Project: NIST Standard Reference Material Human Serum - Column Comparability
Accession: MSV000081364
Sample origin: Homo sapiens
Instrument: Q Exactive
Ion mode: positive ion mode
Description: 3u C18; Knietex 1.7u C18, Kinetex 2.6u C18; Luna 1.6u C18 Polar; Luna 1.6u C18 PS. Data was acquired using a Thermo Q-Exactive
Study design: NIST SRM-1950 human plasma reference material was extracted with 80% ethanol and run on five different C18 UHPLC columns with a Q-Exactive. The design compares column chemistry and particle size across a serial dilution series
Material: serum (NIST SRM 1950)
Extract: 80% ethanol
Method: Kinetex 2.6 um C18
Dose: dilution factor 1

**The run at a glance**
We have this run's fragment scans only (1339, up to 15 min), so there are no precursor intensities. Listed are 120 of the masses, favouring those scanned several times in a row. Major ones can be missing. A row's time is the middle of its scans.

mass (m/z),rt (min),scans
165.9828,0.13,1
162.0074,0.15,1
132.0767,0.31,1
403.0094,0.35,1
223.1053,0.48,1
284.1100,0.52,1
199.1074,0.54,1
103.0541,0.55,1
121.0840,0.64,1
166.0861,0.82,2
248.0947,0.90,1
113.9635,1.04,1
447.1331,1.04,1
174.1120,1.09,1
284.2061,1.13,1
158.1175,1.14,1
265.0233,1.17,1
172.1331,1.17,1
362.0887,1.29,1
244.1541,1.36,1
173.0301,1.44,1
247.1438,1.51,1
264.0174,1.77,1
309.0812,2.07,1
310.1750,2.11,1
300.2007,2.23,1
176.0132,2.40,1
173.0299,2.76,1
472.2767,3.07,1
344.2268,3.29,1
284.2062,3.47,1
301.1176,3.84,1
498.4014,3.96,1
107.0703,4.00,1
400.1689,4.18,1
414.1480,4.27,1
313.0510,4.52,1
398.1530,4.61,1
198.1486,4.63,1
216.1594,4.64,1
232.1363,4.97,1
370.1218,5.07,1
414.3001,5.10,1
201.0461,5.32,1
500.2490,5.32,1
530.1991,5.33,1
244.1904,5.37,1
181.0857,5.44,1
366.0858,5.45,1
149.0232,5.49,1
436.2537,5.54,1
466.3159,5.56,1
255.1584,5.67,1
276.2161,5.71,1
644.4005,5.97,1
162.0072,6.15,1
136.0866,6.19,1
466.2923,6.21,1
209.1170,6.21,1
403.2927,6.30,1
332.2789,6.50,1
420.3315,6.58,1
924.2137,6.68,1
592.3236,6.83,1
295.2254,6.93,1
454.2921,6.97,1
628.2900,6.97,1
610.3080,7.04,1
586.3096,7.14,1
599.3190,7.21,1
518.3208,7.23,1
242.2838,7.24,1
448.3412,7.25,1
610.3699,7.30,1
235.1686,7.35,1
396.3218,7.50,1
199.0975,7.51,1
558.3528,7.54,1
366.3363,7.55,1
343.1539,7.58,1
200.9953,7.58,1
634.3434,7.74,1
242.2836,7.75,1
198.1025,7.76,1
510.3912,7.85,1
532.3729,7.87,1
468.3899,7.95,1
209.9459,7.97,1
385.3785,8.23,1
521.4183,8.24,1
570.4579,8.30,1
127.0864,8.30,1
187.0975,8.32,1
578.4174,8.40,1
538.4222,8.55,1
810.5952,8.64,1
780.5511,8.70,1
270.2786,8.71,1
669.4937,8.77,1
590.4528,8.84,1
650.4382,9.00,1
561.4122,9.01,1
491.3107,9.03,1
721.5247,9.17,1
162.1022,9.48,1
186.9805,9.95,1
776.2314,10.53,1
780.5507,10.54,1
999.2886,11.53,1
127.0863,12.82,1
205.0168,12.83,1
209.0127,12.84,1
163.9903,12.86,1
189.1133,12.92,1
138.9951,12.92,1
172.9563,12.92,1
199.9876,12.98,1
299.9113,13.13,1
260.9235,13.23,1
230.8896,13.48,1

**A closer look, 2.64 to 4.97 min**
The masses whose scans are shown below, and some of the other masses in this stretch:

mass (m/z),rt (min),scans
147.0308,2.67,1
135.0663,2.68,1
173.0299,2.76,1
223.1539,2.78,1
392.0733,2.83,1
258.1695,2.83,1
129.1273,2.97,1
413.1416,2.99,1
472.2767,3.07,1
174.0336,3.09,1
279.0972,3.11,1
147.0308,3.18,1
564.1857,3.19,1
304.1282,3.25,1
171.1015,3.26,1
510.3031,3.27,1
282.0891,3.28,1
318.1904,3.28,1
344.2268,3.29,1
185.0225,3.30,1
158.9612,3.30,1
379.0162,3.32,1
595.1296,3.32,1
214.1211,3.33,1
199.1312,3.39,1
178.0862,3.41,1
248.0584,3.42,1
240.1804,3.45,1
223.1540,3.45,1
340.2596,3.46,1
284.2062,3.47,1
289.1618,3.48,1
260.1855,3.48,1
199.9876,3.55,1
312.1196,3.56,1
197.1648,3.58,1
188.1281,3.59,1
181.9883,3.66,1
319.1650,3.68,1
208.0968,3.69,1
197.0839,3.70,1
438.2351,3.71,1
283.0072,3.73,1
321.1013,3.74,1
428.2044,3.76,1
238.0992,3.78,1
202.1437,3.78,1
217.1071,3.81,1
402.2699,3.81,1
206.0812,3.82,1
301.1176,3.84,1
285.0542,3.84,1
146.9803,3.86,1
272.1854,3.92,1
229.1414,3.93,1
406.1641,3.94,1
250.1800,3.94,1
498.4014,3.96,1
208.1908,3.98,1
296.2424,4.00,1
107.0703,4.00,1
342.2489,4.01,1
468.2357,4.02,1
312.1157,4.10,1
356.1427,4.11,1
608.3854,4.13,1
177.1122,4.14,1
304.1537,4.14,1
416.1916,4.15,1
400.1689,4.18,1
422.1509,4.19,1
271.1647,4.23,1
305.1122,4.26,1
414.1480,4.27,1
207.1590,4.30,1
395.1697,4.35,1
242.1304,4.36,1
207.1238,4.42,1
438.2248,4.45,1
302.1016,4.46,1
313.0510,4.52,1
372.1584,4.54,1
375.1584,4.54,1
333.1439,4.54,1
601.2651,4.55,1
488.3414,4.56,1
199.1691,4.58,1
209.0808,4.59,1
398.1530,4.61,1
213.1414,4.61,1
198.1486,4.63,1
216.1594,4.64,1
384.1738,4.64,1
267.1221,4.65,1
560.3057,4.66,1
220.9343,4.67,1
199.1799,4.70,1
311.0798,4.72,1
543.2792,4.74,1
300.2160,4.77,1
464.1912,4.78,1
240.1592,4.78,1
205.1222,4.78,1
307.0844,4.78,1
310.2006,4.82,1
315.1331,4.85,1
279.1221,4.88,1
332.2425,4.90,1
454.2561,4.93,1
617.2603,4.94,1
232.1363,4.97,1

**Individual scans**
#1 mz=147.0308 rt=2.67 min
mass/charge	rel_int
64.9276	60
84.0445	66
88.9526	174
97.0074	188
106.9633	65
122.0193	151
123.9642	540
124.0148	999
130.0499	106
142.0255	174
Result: Small ions: 84.0445 C4H6NO+. No confident formula. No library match.

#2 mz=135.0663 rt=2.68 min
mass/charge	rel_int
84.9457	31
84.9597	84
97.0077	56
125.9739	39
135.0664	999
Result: Ion formula probably C6H7N4+.

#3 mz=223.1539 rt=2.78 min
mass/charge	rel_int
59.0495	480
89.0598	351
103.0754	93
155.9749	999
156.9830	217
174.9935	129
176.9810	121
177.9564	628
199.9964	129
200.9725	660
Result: Likely formula C10H22O5 ([M+H]+, ion C10H23O5+). Much of the strong signal is not assigned to this ion.

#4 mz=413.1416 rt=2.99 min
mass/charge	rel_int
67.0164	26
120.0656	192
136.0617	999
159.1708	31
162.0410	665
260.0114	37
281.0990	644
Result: Neutral losses: C5H8O4 to 281.0990. [M+H]+ of C15H20N6O8; best candidate, uncertain: N6-Threonylcarbamoyladenosine, CC(O)C(NC(=O)Nc1ncnc2c1ncn2C1OC(CO)C(O)C1O)C(=O)O. (p = 0.60). Likely class: Purine nucleosides.
Chance of each structure for C15H20N6O8 [M+H]+:
N6-Threonylcarbamoyladenosine, CC(O)C(NC(=O)Nc1ncnc2c1ncn2C1OC(CO)C(O)C1O)C(=O)O (0.60)
something else (0.40)

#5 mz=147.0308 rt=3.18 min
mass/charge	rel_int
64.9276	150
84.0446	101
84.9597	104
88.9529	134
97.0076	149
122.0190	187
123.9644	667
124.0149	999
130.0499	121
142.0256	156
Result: Small ions: 84.0446 C4H6NO+. No confident formula. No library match.

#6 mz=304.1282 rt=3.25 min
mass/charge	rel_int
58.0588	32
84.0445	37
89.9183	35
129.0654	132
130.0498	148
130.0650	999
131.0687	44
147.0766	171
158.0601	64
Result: [M+H]+ of C15H17N3O4, probably indol-3-ylacetylglutamine, NC(=O)CCC(NC(=O)Cc1c[nH]c2ccccc12)C(=O)O. (p = 0.71). Likely class: Carboxylic acids and derivatives.
Chance of each structure for C15H17N3O4 [M+H]+:
indol-3-ylacetylglutamine, NC(=O)CCC(NC(=O)Cc1c[nH]c2ccccc12)C(=O)O (0.71)
something else (0.29)

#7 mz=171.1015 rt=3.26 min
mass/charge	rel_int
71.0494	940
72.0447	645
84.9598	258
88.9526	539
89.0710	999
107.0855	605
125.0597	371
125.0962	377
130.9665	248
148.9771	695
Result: Neutral losses: CH2O2 to 125.0962, C2H6O to 125.0597, CH2O2 + H2O to 107.0855. Fragments: 107.0855 C8H11+, 71.0494 C4H7O+. Likely formula C9H14O3 ([M+H]+, ion C9H15O3+).

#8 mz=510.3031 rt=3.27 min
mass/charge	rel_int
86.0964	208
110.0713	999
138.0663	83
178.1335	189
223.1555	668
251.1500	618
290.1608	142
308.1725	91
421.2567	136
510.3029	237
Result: Tentatively CC(C)CC(NC(=O)CNC(=O)C(CC(C)C)NC(=O)C(N)Cc1cnc[nH]1)C(=O)NC(C)C(=O)O or a related isomer (C23H39N7O6, [M+H]+). (p = 0.52). Likely class: Polypeptides.
Chance of each structure for C23H39N7O6 [M+H]+:
CC(C)CC(NC(=O)CNC(=O)C(CC(C)C)NC(=O)C(N)Cc1cnc[nH]1)C(=O)NC(C)C(=O)O (0.26)
CCC(C)C(NC(=O)C(N)Cc1cnc[nH]1)C(=O)NCC(=O)NC(CC(C)C)C(=O)NC(C)C(=O)O (in silico) (0.03)
something else (0.71)

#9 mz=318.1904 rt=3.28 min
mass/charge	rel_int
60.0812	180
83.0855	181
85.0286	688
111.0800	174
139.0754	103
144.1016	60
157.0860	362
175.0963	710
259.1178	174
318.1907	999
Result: Neutral losses: C3H9N to 259.1178. Fragment formulas: 175.0963 C8H15O4+, 157.0860 C8H13O3+, 111.0800 C7H11O+, 85.0286 C4H5O2+, 83.0855 C6H11+, 60.0812 C3H10N+. Likely the lipid CAR 8:1;O2 (C15H27NO6, [M+H]+). (p = 0.78)

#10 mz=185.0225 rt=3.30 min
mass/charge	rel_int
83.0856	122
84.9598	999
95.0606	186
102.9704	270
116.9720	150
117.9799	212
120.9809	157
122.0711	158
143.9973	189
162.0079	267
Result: Likely inorganic or metal-containing ion. (p = 0.80)

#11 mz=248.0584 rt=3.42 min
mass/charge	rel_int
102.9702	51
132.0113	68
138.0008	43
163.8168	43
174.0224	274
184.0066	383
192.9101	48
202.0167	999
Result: Neutral losses: C2H6O to 202.0167. Likely formula C9H13NO5S ([M+H]+, ion C9H14NO5S+). (p = 0.86)

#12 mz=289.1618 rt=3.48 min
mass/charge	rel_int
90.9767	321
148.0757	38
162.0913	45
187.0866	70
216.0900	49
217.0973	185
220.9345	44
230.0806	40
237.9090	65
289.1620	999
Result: The ion is C12H26NaO6+. Another ion of the same compound would help confirm this.

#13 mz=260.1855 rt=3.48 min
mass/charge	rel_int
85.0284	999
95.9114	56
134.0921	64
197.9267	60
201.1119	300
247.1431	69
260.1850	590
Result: Neutral losses: C3H9N to 201.1119. Ion formula probably C13H26NO4+. (p = 0.90)

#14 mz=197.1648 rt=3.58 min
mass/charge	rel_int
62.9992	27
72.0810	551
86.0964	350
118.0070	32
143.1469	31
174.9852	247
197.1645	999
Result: Fragment formulas: 86.0964 C5H12N+, 72.0810 C4H10N+. Likely formula C11H20N2O ([M+H]+, ion C11H21N2O+). (p = 0.87)

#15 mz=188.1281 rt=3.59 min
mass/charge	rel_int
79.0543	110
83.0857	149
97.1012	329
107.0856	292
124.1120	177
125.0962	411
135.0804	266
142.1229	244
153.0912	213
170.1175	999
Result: Neutral losses: H2O to 170.1175, H2O + NH3 to 153.0912, CH2O2 to 142.1229, CH2O2 + H2O to 124.1120. Assigned product ions: 170.1175 C9H16NO2+, 125.0962 C8H13O+. [M+H]+ of C9H17NO3; best candidate, uncertain: 9-amino-9-oxononanoic acid, NC(=O)CCCCCCCC(=O)O. (p = 0.52). Likely class: Fatty Acyls.
Chance of each structure for C9H17NO3 [M+H]+:
9-amino-9-oxononanoic acid, NC(=O)CCCCCCCC(=O)O (0.52)
8-amino-7-oxononanoic acid, CC(N)C(=O)CCCCCC(=O)O (0.07)
8-amino-2-methyl-8-oxooctanoic acid, CC(CCCCCC(N)=O)C(=O)O (0.05)
something else (0.36)

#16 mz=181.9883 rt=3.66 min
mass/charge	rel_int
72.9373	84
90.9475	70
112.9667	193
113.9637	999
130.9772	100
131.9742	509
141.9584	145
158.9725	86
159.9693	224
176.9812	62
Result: Likely inorganic or metal-containing ion. (p = 0.80)

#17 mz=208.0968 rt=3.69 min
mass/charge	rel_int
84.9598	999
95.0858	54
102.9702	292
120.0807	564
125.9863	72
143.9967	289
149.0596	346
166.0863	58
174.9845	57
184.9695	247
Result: Fragment formulas: 166.0863 C9H12NO2+, 149.0596 C9H9O2+, 120.0807 C8H10N+, 95.0858 C7H11+. [M+H]+ of C11H13NO3, probably N-acetylphenylalanine, CC(=O)NC(Cc1ccccc1)C(=O)O. Much of the strong signal is not assigned to this ion.

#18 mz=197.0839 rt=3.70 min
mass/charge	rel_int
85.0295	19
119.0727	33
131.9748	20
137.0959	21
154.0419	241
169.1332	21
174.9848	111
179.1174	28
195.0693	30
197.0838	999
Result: [M+H]+ of C10H13ClN2, probably 1-(3-Chlorophenyl)piperazine, Clc1cccc(N2CCNCC2)c1. (p = 0.72). Likely class: Diazinanes.
Chance of each structure for C10H13ClN2 [M+H]+:
1-(3-Chlorophenyl)piperazine, Clc1cccc(N2CCNCC2)c1 (0.72)
Para-Chlorophenylpiperazine, Clc1ccc(N2CCNCC2)cc1 (0.07)
something else (0.21)

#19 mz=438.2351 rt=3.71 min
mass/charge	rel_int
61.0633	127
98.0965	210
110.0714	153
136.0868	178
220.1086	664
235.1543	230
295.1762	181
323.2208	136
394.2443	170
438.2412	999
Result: Neutral losses: CO2 to 394.2443. Small ions: 136.0868 C7H10N3+, 110.0714 C5H8N3+, 98.0965 C6H12N+. Possible markers: 110.0714 (histidine immonium). No confident formula. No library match.

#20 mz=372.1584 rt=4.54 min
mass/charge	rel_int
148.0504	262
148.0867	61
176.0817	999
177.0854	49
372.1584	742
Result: [M+H]+ of C19H22ClN5O: Trazodone, O=c1n(CCCN2CCN(c3cccc(Cl)c3)CC2)nc2ccccn12. (p = 1.00). Likely class: Diazinanes.
Chance of each structure for C19H22ClN5O [M+H]+:
Trazodone, O=c1n(CCCN2CCN(c3cccc(Cl)c3)CC2)nc2ccccn12 (1.00)
something else (0.00)

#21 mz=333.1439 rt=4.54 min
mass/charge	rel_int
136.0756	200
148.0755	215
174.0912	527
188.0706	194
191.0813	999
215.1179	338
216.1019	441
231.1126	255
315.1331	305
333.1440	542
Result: Likely formula C17H20N2O5 ([M+H]+, ion C17H21N2O5+). (p = 0.87)

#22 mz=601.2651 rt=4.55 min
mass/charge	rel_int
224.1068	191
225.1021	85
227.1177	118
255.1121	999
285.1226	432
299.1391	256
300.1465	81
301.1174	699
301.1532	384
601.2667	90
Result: Likely formula C33H36N4O7 ([M+H]+, ion C33H37N4O7+). (p = 0.97) Likely class: Tetrapyrroles and derivatives.

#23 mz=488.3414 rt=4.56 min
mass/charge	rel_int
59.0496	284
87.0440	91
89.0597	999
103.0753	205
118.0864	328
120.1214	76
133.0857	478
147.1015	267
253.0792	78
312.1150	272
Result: The ion is C22H50NO10+. (p = 0.99)

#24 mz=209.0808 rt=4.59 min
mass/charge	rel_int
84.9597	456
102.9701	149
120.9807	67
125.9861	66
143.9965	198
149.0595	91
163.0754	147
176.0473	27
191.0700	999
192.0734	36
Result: Fragments: 191.0700 C11H11O3+, 163.0754 C10H11O2+. Likely formula C11H12O4 ([M+H]+, ion C11H13O4+). (p = 0.98).
Chance of each structure for C11H12O4 [M+H]+:
3,5-Dimethoxycinnamic acid, COc1cc(C=CC(=O)O)cc(OC)c1 (0.06)
2,5-Dimethoxycinnamic acid, COc1ccc(OC)c(C=CC(=O)O)c1 (0.05)
3,4-Dimethoxycinnamic acid, COc1ccc(C=CC(=O)O)cc1OC (0.03)
something else (0.86)

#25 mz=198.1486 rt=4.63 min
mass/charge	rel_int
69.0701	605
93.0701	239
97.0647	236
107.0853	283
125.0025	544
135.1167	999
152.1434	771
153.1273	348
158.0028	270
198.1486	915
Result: Assigned ions: 153.1273 C10H17O+, 152.1434 C10H18N+, 135.1167 C10H15+, 69.0701 C5H9+. The ion is C11H20NO2+. (p = 1.00)

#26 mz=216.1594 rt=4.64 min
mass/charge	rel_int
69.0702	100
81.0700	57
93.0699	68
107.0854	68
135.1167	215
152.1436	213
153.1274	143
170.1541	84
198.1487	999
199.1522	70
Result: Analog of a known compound (CCCC(C)CC(CN)CC(=O)O); mass difference +27.9949, +CO. (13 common, 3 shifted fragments) So [M+H]+ of C11H21NO3. Treat the relationship as a lead only.

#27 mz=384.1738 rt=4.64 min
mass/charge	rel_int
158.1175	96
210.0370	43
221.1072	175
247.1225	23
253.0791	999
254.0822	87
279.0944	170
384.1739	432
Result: Neutral formula C21H25N3O2S ([M+H]+); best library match Quetiapine, SMILES OCCOCCN1CCN(C2=Nc3ccccc3Sc3ccccc32)CC1.

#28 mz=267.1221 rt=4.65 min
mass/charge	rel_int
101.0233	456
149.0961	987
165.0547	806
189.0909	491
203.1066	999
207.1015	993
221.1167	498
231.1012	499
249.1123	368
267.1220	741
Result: Ion formula probably C14H19O5+. (p = 0.79)

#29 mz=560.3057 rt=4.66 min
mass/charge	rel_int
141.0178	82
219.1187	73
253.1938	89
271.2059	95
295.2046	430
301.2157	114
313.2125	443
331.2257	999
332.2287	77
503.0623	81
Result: Fragments: 331.2257 C21H31O3+, 301.2157 C20H29O2+, 295.2046 C21H27O+. Likely formula C27H42O11 ([M+NH4]+, ion C27H46NO11+). (p = 0.88)

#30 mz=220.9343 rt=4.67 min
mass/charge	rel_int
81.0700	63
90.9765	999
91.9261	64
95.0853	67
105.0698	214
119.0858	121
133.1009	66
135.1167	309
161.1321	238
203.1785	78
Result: No confident formula. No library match.

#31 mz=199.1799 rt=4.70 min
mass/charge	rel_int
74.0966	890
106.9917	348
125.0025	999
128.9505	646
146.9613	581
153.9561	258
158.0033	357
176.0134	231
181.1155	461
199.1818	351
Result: Ion formula probably C11H23N2O+. The call may need more than this one scan. Much of the strong signal is not assigned to this ion.

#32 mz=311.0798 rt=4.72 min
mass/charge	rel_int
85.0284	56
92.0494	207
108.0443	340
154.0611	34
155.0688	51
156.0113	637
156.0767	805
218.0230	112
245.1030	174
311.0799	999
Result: C12H14N4O4S, seen as [M+H]+. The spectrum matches Sulfadimethoxine, COc1cc(NS(=O)(=O)c2ccc(N)cc2)nc(OC)n1 (MSI level 2). Ambiguous: Sulfadoxine (COc1ncnc(NS(=O)(=O)c2ccc(N)cc2)c1OC) fits too. Belongs to Benzenoids > Benzene and substituted derivatives.

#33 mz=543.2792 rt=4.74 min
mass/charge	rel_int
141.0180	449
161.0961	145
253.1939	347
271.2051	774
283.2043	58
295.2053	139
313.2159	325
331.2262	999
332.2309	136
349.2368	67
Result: Likely formula C27H42O11 ([M+H]+, ion C27H43O11+). (p = 0.82). Likely class: Steroids and steroid derivatives.
Chance of each structure for C27H42O11 [M+H]+:
Cortolone-3-glucuronide, CC12CC(OC3OC(C(=O)O)C(O)C(O)C3O)CCC1CCC1C2C(=O)CC2(C)C1CCC2(O)C(O)CO (0.49)
CC12CCC(OC3OC(C(=O)O)C(O)C(O)C3O)CC1CCC1C2C(=O)CC2(C)C1CCC2(O)C(O)CO (0.12)
something else (0.39)

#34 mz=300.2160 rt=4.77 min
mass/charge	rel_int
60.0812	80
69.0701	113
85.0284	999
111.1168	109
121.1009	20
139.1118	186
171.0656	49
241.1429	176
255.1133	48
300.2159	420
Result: CAR 9:1, C16H29NO4, [M+H]+; acylcarnitine by its class-specific fragments.

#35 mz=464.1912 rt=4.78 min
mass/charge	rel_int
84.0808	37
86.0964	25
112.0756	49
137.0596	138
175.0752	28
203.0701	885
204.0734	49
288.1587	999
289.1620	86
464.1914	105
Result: Likely formula C23H29NO9 ([M+H]+, ion C23H30NO9+). (p = 0.99). Likely class: Organooxygen compounds.
Chance of each structure for C23H29NO9 [M+H]+:
COc1cc(C=CC=CC(=O)N2CCCCC2)ccc1OC1OC(C(=O)O)C(O)C(O)C1O (in silico) (0.21)
COc1ccc(C=CC=CC(=O)N2CCCCC2)cc1OC1OC(C(=O)O)C(O)C(O)C1O (in silico) (0.03)
something else (0.76)

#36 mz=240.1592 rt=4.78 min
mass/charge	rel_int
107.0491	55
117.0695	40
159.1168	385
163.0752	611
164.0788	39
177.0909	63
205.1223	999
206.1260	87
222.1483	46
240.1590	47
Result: Neutral losses: H2O + NH3 to 205.1223. [M+NH4]+ of C13H18O3, probably 2-Hydroxyibuprofen, CC(C(=O)O)c1ccc(CC(C)(C)O)cc1. (p = 0.82). Likely class: Phenylpropanoic acids.
Chance of each structure for C13H18O3 [M+NH4]+:
2-Hydroxyibuprofen, CC(C(=O)O)c1ccc(CC(C)(C)O)cc1 (0.82)
something else (0.18)

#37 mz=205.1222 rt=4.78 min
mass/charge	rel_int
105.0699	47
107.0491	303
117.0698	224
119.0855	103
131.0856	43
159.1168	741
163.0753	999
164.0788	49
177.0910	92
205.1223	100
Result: Elutes with scan 36, and the two masses fit one molecule, C13H18O3, as [M+NH4]+ there and [M+H-H2O]+ here. So this ion is probably C13H17O2+.

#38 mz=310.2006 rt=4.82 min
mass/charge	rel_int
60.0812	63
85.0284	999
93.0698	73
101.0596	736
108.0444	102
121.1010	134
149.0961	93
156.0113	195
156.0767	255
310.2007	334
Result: Fragments are those of a acylcarnitine. Mass fits CAR 10:3, C17H27NO4, as [M+H]+. Double-bond position and branching are not determined.

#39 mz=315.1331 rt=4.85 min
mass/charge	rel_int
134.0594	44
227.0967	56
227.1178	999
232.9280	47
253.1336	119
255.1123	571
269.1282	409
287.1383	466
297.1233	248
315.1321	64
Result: Fragment formulas: 287.1383 C16H19N2O3+, 269.1282 C16H17N2O2+, 255.1123 C15H15N2O2+, 227.1178 C14H15N2O+. Likely formula C17H18N2O4 ([M+H]+, ion C17H19N2O4+). (p = 0.83).
Chance of each structure for C17H18N2O4 [M+H]+:
C=CC1=C(C)C(=O)NC1=Cc1[nH]c(C=O)c(CCC(=O)O)c1C (0.20)
C=CC1=C(C)C(=Cc2[nH]c(C=O)c(CCC(=O)O)c2C)NC1=O (0.09)
something else (0.71)

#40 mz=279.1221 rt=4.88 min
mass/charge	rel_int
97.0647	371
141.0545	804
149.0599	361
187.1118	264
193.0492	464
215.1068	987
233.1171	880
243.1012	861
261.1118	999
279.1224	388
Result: Likely formula C15H18O5 ([M+H]+, ion C15H19O5+). (p = 0.78)

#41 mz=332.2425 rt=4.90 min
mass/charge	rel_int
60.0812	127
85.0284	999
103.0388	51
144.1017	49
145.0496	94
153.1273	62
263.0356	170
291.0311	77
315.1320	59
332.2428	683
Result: Assigned product ions: 153.1273 C10H17O+, 145.0496 C6H9O4+, 85.0284 C4H5O2+, 60.0812 C3H10N+. [M+H]+ of CAR 10:0;O, C17H33NO5 (rule-based lipid annotation).

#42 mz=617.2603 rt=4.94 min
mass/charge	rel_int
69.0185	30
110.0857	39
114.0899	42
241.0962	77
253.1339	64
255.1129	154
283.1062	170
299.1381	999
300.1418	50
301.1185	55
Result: Ion formula probably C33H37N4O8+. (p = 0.74) Likely class: Tetrapyrroles and derivatives.

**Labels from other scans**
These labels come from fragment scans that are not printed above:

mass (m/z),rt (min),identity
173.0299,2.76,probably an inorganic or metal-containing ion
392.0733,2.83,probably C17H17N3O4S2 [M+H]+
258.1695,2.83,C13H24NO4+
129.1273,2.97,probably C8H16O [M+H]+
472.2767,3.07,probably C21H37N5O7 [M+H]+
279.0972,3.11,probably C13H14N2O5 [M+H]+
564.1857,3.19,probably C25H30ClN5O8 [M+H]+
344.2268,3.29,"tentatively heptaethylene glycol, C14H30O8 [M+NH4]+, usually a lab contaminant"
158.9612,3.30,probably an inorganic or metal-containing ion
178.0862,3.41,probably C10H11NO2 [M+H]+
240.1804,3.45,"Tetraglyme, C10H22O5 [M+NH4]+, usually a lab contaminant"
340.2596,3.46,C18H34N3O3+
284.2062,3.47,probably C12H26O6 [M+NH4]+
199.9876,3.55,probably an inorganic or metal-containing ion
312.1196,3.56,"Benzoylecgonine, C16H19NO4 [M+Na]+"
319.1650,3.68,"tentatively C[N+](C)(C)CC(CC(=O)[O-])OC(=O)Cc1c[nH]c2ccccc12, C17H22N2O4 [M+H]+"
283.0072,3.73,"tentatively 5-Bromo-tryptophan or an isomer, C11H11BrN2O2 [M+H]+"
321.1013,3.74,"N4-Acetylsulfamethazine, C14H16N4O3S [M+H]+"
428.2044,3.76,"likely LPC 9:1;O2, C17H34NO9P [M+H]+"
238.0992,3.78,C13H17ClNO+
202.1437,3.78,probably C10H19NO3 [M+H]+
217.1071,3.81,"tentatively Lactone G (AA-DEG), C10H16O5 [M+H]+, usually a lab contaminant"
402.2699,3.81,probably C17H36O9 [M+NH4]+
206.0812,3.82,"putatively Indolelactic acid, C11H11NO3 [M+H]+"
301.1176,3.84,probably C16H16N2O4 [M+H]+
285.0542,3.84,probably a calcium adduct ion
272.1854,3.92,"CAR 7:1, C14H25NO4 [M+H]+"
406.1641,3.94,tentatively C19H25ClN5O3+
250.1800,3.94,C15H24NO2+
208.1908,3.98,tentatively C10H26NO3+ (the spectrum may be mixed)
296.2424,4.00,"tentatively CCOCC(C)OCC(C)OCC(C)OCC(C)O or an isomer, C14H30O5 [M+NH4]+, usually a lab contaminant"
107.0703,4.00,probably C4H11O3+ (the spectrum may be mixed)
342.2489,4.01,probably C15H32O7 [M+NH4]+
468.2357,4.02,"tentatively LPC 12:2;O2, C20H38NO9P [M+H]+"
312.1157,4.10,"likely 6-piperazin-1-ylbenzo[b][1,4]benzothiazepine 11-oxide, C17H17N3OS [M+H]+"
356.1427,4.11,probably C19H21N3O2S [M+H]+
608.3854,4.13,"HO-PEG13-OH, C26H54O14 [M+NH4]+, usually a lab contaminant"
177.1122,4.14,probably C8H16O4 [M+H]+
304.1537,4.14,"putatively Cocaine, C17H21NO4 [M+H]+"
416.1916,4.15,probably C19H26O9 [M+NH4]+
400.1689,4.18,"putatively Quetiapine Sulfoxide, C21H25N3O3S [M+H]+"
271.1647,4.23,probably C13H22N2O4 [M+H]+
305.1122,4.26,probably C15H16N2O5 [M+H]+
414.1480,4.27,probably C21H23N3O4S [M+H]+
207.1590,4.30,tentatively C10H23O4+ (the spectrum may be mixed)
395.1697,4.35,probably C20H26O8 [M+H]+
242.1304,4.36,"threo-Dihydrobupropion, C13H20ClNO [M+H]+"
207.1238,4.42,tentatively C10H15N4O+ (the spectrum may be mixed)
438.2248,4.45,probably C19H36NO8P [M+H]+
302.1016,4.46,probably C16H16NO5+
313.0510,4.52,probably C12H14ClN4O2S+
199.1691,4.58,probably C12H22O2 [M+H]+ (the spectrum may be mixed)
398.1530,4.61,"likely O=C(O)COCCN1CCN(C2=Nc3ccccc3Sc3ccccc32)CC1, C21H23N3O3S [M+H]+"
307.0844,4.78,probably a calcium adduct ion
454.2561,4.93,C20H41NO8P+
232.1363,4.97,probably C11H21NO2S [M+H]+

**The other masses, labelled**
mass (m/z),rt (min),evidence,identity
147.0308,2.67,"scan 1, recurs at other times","unassigned (perhaps background, or a peak's tail)"
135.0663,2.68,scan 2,tentatively C6H7N4+
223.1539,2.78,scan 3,probably C10H22O5 [M+H]+ (the spectrum may be mixed)
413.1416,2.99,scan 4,"tentatively N6-Threonylcarbamoyladenosine, C15H20N6O8 [M+H]+"
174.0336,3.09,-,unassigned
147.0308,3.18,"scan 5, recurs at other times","unassigned (perhaps background, or a peak's tail)"
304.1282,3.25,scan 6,"likely indol-3-ylacetylglutamine, C15H17N3O4 [M+H]+"
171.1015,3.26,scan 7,probably C9H14O3 [M+H]+
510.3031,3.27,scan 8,"tentatively CC(C)CC(NC(=O)CNC(=O)C(CC(C)C)NC(=O)C(N)Cc1cnc[nH]1)C(=O)NC(C)C(=O)O or an isomer, C23H39N7O6 [M+H]+"
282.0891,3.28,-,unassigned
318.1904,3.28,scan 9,"likely CAR 8:1;O2, C15H27NO6 [M+H]+"
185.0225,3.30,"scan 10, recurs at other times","probably an inorganic or metal-containing ion (perhaps background, or a peak's tail)"
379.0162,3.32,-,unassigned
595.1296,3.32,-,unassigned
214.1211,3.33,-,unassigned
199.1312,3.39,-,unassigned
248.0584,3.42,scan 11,probably C9H13NO5S [M+H]+
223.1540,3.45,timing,"probably [M+H]+ of the molecule that gives 240.1804 (Tetraglyme), usually a lab contaminant"
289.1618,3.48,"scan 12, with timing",probably [M+Na]+ of the molecule that gives 284.2062 (C12H26O6)
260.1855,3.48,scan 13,tentatively C13H26NO4+
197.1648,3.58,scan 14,probably C11H20N2O [M+H]+
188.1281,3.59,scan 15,"tentatively 9-amino-9-oxononanoic acid, C9H17NO3 [M+H]+"
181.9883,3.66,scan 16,probably an inorganic or metal-containing ion
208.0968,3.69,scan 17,"likely N-acetylphenylalanine, C11H13NO3 [M+H]+ (the spectrum may be mixed)"
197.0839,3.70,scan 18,"likely 1-(3-Chlorophenyl)piperazine, C10H13ClN2 [M+H]+"
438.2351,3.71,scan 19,unassigned
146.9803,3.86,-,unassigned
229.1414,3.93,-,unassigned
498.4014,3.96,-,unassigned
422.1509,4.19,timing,probably [M+Na]+ of the molecule that gives 400.1689 (putatively Quetiapine Sulfoxide)
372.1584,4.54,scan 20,"Trazodone, C19H22ClN5O [M+H]+"
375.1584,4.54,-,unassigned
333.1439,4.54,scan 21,probably C17H20N2O5 [M+H]+
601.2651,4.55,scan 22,probably C33H36N4O7 [M+H]+
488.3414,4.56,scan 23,C22H50NO10+
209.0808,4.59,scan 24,probably C11H12O4 [M+H]+
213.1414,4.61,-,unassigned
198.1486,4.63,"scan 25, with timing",probably [M+H-H2O]+ of the molecule that gives 216.1594 (C11H21NO3)
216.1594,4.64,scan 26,probably C11H21NO3 [M+H]+
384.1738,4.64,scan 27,"putatively Quetiapine, C21H25N3O2S [M+H]+"
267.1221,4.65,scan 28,tentatively C14H19O5+
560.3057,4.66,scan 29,probably C27H42O11 [M+NH4]+
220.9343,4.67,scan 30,unassigned
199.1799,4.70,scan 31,tentatively C11H23N2O+ (the spectrum may be mixed)
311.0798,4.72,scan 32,"putatively Sulfadimethoxine or an isomer, C12H14N4O4S [M+H]+, often an added standard"
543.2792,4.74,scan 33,probably C27H42O11 [M+H]+
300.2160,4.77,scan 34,"CAR 9:1, C16H29NO4 [M+H]+"
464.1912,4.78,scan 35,probably C23H29NO9 [M+H]+
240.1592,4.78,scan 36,"likely 2-Hydroxyibuprofen, C13H18O3 [M+NH4]+"
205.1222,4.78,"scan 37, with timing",probably [M+H-H2O]+ of the molecule that gives 240.1592 (likely 2-Hydroxyibuprofen)
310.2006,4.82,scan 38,"CAR 10:3, C17H27NO4 [M+H]+"
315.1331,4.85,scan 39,probably C17H18N2O4 [M+H]+
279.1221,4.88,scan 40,probably C15H18O5 [M+H]+
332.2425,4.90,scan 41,"CAR 10:0;O, C17H33NO5 [M+H]+"
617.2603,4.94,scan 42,tentatively C33H37N4O8+

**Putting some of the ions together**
- At 3.45 min, 2 masses probably come from one molecule, Tetraglyme (C10H22O5), usually a lab contaminant: 240.1804 [M+NH4]+ and 223.1540 [M+H]+.
- At 3.47 min, 2 masses probably come from one molecule, C12H26O6: 284.2062 [M+NH4]+ and 289.1618 [M+Na]+.
- At 4.18 min, 2 masses probably come from one molecule, putatively Quetiapine Sulfoxide (C21H25N3O3S): 400.1689 [M+H]+ and 422.1509 [M+Na]+.
- At 4.64 min, 2 masses probably come from one molecule, C11H21NO3: 216.1594 [M+H]+ and 198.1486 [M+H-H2O]+.
- At 4.78 min, 2 masses probably come from one molecule, likely 2-Hydroxyibuprofen (C13H18O3): 240.1592 [M+NH4]+ and 205.1222 [M+H-H2O]+.